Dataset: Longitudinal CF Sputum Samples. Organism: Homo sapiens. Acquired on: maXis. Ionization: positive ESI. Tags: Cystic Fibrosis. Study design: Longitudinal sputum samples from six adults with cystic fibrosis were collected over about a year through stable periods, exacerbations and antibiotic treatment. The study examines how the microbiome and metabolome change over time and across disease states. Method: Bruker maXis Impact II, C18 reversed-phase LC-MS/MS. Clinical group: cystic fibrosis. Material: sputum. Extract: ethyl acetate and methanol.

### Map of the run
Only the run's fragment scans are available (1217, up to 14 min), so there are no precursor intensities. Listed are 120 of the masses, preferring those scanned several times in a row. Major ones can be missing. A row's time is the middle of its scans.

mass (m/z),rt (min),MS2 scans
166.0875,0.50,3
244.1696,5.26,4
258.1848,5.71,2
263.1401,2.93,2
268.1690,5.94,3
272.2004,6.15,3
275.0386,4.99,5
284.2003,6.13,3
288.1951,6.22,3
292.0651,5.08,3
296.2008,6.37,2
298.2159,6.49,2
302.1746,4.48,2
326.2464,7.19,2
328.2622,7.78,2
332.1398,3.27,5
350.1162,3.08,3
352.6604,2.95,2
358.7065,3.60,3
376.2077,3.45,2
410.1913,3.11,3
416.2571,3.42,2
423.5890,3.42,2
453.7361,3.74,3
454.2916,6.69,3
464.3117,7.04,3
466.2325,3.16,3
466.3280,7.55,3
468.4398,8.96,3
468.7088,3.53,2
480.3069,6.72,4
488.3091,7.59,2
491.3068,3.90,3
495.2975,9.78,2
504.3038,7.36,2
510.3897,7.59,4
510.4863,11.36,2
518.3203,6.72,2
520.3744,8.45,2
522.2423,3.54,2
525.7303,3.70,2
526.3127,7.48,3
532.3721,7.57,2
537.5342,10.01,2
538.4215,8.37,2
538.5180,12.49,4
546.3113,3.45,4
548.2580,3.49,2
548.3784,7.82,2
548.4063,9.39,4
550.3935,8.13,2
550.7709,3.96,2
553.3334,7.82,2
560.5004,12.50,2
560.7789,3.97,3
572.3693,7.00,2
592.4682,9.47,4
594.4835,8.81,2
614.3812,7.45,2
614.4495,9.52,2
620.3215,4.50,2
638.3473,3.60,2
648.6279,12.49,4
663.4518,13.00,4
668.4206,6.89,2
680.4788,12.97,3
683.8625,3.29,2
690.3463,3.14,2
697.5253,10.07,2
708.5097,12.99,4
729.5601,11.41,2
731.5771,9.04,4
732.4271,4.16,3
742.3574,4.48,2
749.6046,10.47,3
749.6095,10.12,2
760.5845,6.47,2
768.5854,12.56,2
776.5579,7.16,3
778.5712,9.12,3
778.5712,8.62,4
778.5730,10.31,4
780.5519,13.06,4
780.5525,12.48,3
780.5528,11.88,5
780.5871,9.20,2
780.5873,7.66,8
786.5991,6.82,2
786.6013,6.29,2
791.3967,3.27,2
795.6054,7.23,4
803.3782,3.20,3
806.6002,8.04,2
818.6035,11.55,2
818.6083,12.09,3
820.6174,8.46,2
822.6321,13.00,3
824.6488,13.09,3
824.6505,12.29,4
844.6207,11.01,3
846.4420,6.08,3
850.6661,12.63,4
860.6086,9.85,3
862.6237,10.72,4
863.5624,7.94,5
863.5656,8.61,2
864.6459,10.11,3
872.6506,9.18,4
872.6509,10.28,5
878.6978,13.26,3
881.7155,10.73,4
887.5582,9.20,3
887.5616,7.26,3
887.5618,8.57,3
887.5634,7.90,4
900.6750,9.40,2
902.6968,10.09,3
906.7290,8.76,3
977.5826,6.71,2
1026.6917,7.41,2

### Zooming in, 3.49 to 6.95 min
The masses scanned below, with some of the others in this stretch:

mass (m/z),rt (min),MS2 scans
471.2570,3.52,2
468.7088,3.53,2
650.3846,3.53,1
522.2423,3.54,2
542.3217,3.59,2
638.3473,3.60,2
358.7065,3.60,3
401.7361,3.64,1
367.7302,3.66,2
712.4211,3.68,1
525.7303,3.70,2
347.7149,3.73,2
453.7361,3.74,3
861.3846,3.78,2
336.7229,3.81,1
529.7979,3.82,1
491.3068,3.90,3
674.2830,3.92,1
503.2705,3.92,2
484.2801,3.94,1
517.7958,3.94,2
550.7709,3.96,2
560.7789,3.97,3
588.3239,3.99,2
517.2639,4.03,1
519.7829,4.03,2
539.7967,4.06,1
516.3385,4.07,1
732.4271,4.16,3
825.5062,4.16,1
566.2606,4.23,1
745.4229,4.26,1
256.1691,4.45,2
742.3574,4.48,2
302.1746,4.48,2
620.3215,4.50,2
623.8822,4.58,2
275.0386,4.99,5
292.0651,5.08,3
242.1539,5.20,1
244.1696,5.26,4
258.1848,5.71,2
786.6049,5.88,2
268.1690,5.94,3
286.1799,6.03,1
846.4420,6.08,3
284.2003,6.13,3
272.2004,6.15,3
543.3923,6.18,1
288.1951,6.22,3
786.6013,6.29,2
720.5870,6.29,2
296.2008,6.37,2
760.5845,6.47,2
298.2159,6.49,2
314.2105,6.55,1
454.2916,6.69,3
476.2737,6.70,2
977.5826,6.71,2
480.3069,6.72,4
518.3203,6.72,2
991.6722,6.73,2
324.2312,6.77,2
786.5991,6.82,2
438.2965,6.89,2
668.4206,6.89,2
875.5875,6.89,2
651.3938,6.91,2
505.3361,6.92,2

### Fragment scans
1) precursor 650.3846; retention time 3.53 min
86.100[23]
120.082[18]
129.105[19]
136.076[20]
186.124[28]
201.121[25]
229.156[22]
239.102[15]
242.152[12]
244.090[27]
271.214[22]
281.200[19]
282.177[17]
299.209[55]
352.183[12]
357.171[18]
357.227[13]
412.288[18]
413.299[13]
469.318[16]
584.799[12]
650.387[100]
Tentative composition C31H52N7O8+.
Fragment ions: 650.387 precursor; 413.299 C17H41N4O7+; 412.288 C15H38N7O6+; 299.209 C14H27N4O3+; 282.177 C9H24N5O5+; 281.200 C16H27NO3+•; 271.214 C13H27N4O2+; 239.102 C9H13N5O3+•; 229.156 C11H21N2O3+; 186.124 C8H16N3O2+; 136.076 C8H10NO+; 120.082 C8H10N+

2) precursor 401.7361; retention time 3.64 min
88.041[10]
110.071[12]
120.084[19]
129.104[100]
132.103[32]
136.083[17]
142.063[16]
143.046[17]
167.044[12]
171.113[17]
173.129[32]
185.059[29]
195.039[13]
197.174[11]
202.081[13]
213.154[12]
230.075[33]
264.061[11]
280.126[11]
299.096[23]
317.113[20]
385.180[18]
By mass alone: 173.129 C8H17N2O2+, 171.113 C8H15N2O2+, 143.046 C5H7N2O3+, 132.103 C6H14NO2+, 110.071 C5H8N3+. No formula scored well. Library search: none.

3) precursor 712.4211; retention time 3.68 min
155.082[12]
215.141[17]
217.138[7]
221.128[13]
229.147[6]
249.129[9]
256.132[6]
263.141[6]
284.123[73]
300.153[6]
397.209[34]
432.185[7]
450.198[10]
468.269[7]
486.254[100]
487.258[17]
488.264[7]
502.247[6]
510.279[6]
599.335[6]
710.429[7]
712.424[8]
Likely formula C33H57N7O10 ([M+H]+, ion C33H58N7O10+). This scan alone may not settle the call.
Fragment ions: 712.424 precursor; 510.279 C20H40N5O10+; 486.254 C16H36N7O10+; 468.269 C18H38N5O9+; 432.185 C15H26N7O8+; 263.141 C14H19N2O3+; 256.132 C12H14N7+; 249.129 C18H17O+; 221.128 C12H17N2O2+; 155.082 C7H11N2O2+

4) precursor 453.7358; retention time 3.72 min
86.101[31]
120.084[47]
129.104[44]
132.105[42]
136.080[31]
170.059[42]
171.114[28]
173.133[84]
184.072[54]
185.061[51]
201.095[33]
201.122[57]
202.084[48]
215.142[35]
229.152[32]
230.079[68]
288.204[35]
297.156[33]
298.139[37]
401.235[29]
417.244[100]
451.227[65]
By mass alone: 173.133 C13H17+, 171.114 C8H15N2O2+. No formula scored well. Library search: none.

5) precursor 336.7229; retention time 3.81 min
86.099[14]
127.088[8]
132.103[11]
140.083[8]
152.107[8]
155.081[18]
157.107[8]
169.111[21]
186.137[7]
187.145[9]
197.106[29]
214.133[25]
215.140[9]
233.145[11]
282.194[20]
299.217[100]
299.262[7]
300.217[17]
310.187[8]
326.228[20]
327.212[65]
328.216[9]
By mass alone: 132.103 C6H14NO2+. No formula scored well. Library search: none.

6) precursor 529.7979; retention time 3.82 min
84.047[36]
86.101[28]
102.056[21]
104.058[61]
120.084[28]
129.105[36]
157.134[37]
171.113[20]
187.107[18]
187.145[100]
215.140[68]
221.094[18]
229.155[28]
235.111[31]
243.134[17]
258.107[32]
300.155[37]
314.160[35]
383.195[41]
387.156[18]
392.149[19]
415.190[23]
By mass alone: 157.134 C8H17N2O+, 102.056 C4H8NO2+. No formula scored well. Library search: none.

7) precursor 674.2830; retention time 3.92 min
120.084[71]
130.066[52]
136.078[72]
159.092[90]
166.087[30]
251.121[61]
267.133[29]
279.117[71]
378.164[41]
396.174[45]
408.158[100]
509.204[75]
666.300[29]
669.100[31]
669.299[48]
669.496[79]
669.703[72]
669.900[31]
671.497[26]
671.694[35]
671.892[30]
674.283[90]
By mass alone: 159.092 C10H11N2+. Possible markers: 159.092 (tryptophan immonium). No formula scored well. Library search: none.

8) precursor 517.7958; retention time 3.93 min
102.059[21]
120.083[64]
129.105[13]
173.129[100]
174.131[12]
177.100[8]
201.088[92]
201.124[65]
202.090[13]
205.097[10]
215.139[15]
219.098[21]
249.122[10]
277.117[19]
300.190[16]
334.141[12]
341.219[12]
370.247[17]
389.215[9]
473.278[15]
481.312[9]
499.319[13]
By mass alone: 173.129 C8H17N2O2+. No formula scored well. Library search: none.

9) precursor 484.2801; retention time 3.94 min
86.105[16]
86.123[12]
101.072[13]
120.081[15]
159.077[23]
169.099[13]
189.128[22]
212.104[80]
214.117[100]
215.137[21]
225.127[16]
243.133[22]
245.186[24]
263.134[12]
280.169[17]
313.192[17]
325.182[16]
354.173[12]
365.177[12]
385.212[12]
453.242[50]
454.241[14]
Neutral losses: CH5N to 453.242. By mass alone: 159.077 C6H11N2O3+, 120.081 C8H10N+, 101.072 C4H9N2O+. Possible markers: 120.081 (phenylalanine immonium). No formula scored well. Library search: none.

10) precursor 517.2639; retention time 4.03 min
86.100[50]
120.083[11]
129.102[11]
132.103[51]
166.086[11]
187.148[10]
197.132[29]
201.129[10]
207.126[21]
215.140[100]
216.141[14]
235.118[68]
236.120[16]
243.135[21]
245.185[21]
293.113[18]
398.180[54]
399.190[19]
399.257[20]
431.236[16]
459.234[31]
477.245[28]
By mass alone: 129.102 C6H13N2O+. No formula scored well. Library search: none.

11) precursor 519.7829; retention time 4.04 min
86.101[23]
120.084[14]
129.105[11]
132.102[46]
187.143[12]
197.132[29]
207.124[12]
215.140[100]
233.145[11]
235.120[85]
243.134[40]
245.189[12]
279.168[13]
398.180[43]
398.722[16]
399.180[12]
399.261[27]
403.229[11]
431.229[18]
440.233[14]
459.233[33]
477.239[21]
By mass alone: 132.102 C6H14NO2+. No formula scored well. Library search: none.

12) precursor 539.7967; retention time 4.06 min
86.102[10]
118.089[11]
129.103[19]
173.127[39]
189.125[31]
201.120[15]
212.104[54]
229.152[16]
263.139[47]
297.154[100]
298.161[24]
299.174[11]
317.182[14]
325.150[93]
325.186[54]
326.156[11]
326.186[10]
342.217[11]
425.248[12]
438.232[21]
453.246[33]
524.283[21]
By mass alone: 129.103 C6H13N2O+. No formula scored well. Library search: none.

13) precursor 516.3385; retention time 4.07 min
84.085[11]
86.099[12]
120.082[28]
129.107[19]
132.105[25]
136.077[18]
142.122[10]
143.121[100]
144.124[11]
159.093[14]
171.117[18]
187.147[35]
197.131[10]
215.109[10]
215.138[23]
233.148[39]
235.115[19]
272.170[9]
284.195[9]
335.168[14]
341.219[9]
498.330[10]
Tentative composition C24H46N5O7+. This scan alone may not settle the call. Some main peaks are unassigned, so the spectrum may be mixed.

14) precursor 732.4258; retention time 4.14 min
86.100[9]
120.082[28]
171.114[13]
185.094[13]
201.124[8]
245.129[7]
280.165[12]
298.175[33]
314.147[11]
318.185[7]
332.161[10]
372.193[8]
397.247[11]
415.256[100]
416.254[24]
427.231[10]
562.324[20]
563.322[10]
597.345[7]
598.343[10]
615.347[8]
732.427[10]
Likely formula C36H57N7O9 ([M+H]+, ion C36H58N7O9+).
Fragment ions: 732.427 precursor; 598.343 C35H44N5O4+; 562.324 C28H44N5O7+ (C8H14N2O2 lost); 427.231 C18H31N6O6+; 415.256 C19H35N4O6+; 332.161 C17H22N3O4+; 314.147 C12H20N5O5+; 245.129 C14H17N2O2+; 201.124 C9H17N2O3+; 185.094 C11H11N3+•; 171.114 C8H15N2O2+; 120.082 C8H10N+

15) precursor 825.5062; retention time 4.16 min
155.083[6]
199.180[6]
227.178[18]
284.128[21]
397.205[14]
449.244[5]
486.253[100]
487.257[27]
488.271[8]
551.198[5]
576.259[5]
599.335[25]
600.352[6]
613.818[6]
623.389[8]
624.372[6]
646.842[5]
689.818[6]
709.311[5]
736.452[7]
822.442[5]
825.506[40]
Tentative composition C39H69N8O11+.
Fragment ions: 825.506 precursor; 736.452 C37H62N5O10+ (C2H7N3O lost); 624.372 C29H50N7O8+; 600.352 C29H50N3O10+; 486.253 C16H36N7O10+; 397.205 C13H29N6O8+; 199.180 C11H23N2O+; 155.083 C7H11N2O2+

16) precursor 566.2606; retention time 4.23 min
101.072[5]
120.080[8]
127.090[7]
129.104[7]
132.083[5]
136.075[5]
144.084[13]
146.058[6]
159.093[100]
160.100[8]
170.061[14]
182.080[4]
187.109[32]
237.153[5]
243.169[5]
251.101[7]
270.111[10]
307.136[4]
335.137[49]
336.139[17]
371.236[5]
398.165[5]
Likely formula C29H35N5O7 ([M+H]+, ion C29H36N5O7+). This scan alone may not settle the call.
Fragment ions: 170.061 C11H8NO+; 159.093 C10H11N2+; 129.104 C6H13N2O+; 101.072 C4H9N2O+

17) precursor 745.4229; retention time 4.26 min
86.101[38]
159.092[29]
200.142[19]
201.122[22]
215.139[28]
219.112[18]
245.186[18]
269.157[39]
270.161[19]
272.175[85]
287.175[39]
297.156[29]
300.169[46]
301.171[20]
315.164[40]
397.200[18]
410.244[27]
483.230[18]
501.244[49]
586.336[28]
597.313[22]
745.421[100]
By mass alone: 159.092 C10H11N2+. Possible markers: 159.092 (tryptophan immonium). No formula scored well. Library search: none.

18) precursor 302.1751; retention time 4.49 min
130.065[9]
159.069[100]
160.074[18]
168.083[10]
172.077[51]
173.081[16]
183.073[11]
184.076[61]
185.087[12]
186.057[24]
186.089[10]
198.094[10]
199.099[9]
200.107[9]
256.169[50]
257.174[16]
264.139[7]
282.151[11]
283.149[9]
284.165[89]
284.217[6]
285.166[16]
Tentative formulas, best first: C18H24NO3+ 0.86. The first would be C18H23NO3 as [M+H]+. Under C18H24NO3+: fragments: 284.165 C18H22NO2+, 200.107 C13H14NO+, 172.077 C11H10NO+, 130.065 C9H8N+. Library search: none.

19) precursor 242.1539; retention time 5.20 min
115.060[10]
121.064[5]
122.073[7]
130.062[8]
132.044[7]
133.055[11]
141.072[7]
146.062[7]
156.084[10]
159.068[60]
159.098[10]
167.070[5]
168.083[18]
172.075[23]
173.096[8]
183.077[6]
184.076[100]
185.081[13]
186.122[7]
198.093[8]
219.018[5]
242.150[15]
Tentative formulas, best first: C16H20NO+ 0.51. The first would be C16H19NO as [M+H]+. Under C16H20NO+: fragment formulas: 173.096 C12H13O+, 172.075 C11H10NO+, 132.044 C8H6NO+, 121.064 C8H9O+. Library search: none.

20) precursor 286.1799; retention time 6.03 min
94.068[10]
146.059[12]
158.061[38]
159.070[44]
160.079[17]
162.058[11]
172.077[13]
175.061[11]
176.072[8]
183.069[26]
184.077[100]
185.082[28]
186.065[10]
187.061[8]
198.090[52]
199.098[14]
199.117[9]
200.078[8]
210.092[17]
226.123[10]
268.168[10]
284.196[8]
No formula scored well. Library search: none.

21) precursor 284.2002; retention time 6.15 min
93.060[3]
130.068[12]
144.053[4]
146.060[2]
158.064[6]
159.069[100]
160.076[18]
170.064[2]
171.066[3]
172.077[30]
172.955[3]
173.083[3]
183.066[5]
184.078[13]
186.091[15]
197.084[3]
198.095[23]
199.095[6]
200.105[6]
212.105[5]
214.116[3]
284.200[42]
Tentative composition C19H26NO+. The call may need more than this one scan.
Chance of each structure for C19H25NO [M+H]+: CCCCCCCCC=Cc1cc(=O)c2ccccc2[nH]1 (in silico) 0.10; 3-methyl-2-[(E)-non-1-enyl]-1H-quinolin-4-one, CCCCCCCC=Cc1[nH]c2ccccc2c(=O)c1C 0.04; other 0.86
Fragment ions: 284.200 precursor; 186.091 C12H12NO+ (C7H14 lost); 172.077 C11H10NO+ (C8H16 lost); 160.076 C10H10NO+ (C9H16 lost); 159.069 C10H9NO+•

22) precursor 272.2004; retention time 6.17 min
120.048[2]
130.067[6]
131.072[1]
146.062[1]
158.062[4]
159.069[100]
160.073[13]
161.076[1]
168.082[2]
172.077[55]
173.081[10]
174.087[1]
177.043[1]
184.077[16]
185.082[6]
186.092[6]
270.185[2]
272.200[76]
[M+H]+ of C18H25NO; best candidate, uncertain: 2-Nonylquinolin-4(1h)-One, CCCCCCCCCc1cc(=O)c2ccccc2[nH]1. Likely class: Quinolines and derivatives.
Chance of each structure for C18H25NO [M+H]+: 2-Nonylquinolin-4(1h)-One, CCCCCCCCCc1cc(=O)c2ccccc2[nH]1 0.64; 3-methyl-2-octyl-1H-quinolin-4-one, CCCCCCCCc1[nH]c2ccccc2c(=O)c1C 0.04; other 0.32
Fragment ions: 272.200 precursor; 186.092 C12H12NO+ (C6H14 lost); 172.077 C11H10NO+ (C7H16 lost); 159.069 C10H9NO+•

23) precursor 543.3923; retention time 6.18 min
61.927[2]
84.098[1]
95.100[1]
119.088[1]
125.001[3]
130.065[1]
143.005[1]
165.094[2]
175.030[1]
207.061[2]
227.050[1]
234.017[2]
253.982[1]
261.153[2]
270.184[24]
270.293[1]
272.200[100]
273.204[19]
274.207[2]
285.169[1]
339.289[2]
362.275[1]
Elutes with scan 22, and together they fit one molecule, C18H25NO, as [M+H]+ there and [2M+H]+ here. So this ion is probably C36H51N2O2+.

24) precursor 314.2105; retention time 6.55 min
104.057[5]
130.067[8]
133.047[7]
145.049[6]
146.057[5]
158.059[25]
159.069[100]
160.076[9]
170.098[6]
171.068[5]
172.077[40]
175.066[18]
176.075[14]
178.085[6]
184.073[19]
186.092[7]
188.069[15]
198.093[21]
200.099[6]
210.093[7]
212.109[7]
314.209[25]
Composition C20H28NO2+; not identified further. This ion alone may not settle the call.

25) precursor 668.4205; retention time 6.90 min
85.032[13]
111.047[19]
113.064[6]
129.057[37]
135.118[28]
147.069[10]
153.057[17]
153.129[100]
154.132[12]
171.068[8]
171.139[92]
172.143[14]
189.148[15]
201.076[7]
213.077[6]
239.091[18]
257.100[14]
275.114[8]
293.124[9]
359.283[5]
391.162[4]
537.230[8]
Tentative composition C32H62NO13+. This scan alone may not settle the call.
Chance of each structure for C32H58O13 [M+NH4]+: Rha-Rha-C10-C10, CCCCCCCC(CC(=O)O)OC(=O)CC(CCCCCCC)OC1OC(C)C(O)C(O)C1OC1OC(C)C(O)C(O)C1O 0.24; CCCCCCCC(CC(=O)O)OC(=O)CC(CCCCCCC)OC1OC(C)C(O)C(OC2OC(C)C(O)C(O)C2O)C1O 0.07; other 0.69
Fragment ions: 293.124 C12H21O8+; 275.114 C12H19O7+; 239.091 C12H15O5+; 213.077 C10H13O5+; 201.076 C9H13O5+; 189.148 C10H21O3+; 171.139 C10H19O2+; 153.129 C10H17O+; 153.057 C11H7N+•

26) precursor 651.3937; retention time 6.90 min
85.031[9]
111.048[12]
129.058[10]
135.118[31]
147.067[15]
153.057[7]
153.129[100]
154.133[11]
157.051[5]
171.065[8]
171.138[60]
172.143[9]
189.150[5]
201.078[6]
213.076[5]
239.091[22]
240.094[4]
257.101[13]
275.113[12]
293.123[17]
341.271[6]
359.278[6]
Composition C32H59O13+; not identified further. This ion alone may not settle the call.

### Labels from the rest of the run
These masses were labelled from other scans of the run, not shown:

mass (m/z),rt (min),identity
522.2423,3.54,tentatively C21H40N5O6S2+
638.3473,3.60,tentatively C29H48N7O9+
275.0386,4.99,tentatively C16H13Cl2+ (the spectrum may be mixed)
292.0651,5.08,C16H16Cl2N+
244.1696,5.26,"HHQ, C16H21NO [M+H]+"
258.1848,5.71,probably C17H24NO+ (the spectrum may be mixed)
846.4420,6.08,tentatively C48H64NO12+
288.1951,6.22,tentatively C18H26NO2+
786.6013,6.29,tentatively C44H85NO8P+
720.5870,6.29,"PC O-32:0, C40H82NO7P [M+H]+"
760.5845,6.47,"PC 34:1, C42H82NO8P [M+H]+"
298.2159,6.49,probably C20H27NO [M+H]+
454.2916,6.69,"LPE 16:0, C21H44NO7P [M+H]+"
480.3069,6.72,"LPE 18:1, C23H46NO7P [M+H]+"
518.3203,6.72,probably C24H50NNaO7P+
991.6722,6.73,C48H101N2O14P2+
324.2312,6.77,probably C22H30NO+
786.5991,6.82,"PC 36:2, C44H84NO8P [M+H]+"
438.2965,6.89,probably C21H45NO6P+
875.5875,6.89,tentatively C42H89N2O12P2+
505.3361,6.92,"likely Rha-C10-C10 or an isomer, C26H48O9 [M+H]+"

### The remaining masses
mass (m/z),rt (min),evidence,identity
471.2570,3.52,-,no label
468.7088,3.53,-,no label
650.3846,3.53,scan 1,tentatively C31H52N7O8+
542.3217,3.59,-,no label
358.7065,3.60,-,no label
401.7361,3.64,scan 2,no label
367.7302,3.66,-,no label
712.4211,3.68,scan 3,probably C33H57N7O10 [M+H]+
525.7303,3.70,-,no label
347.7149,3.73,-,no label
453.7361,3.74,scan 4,no label
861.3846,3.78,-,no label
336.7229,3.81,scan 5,no label
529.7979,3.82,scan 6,no label
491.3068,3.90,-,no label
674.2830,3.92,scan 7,no label
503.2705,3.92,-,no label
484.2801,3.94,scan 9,no label
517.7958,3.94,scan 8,no label
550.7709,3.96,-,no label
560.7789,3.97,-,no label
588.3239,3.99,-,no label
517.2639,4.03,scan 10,no label
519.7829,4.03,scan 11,no label
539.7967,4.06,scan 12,no label
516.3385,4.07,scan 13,tentatively C24H46N5O7+ (the spectrum may be mixed)
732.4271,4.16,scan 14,probably C36H57N7O9 [M+H]+
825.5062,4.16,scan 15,tentatively C39H69N8O11+
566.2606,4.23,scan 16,probably C29H35N5O7 [M+H]+
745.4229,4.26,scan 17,no label
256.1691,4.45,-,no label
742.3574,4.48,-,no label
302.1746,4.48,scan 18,no label
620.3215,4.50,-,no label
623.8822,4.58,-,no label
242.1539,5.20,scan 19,no label
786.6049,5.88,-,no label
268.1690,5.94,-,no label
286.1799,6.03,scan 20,no label
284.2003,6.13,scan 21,tentatively C19H26NO+
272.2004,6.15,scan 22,"tentatively 2-Nonylquinolin-4(1h)-One, C18H25NO [M+H]+"
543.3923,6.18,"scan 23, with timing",probably [2M+H]+ of the molecule that gives 272.2004 (tentatively 2-Nonylquinolin-4(1h)-One)
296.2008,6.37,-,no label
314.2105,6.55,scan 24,probably C20H28NO2+
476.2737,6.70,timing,probably [M+Na]+ of the molecule that gives 454.2916 (LPE 16:0)
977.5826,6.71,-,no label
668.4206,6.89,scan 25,tentatively C32H62NO13+
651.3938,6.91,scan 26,probably C32H59O13+

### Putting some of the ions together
- At 6.15 min, 2 masses probably come from one molecule, tentatively 2-Nonylquinolin-4(1h)-One (C18H25NO): 272.2004 [M+H]+ and 543.3923 [2M+H]+.
- At 6.69 min, 2 masses probably come from one molecule, LPE 16:0 (C21H44NO7P): 454.2916 [M+H]+ and 476.2737 [M+Na]+.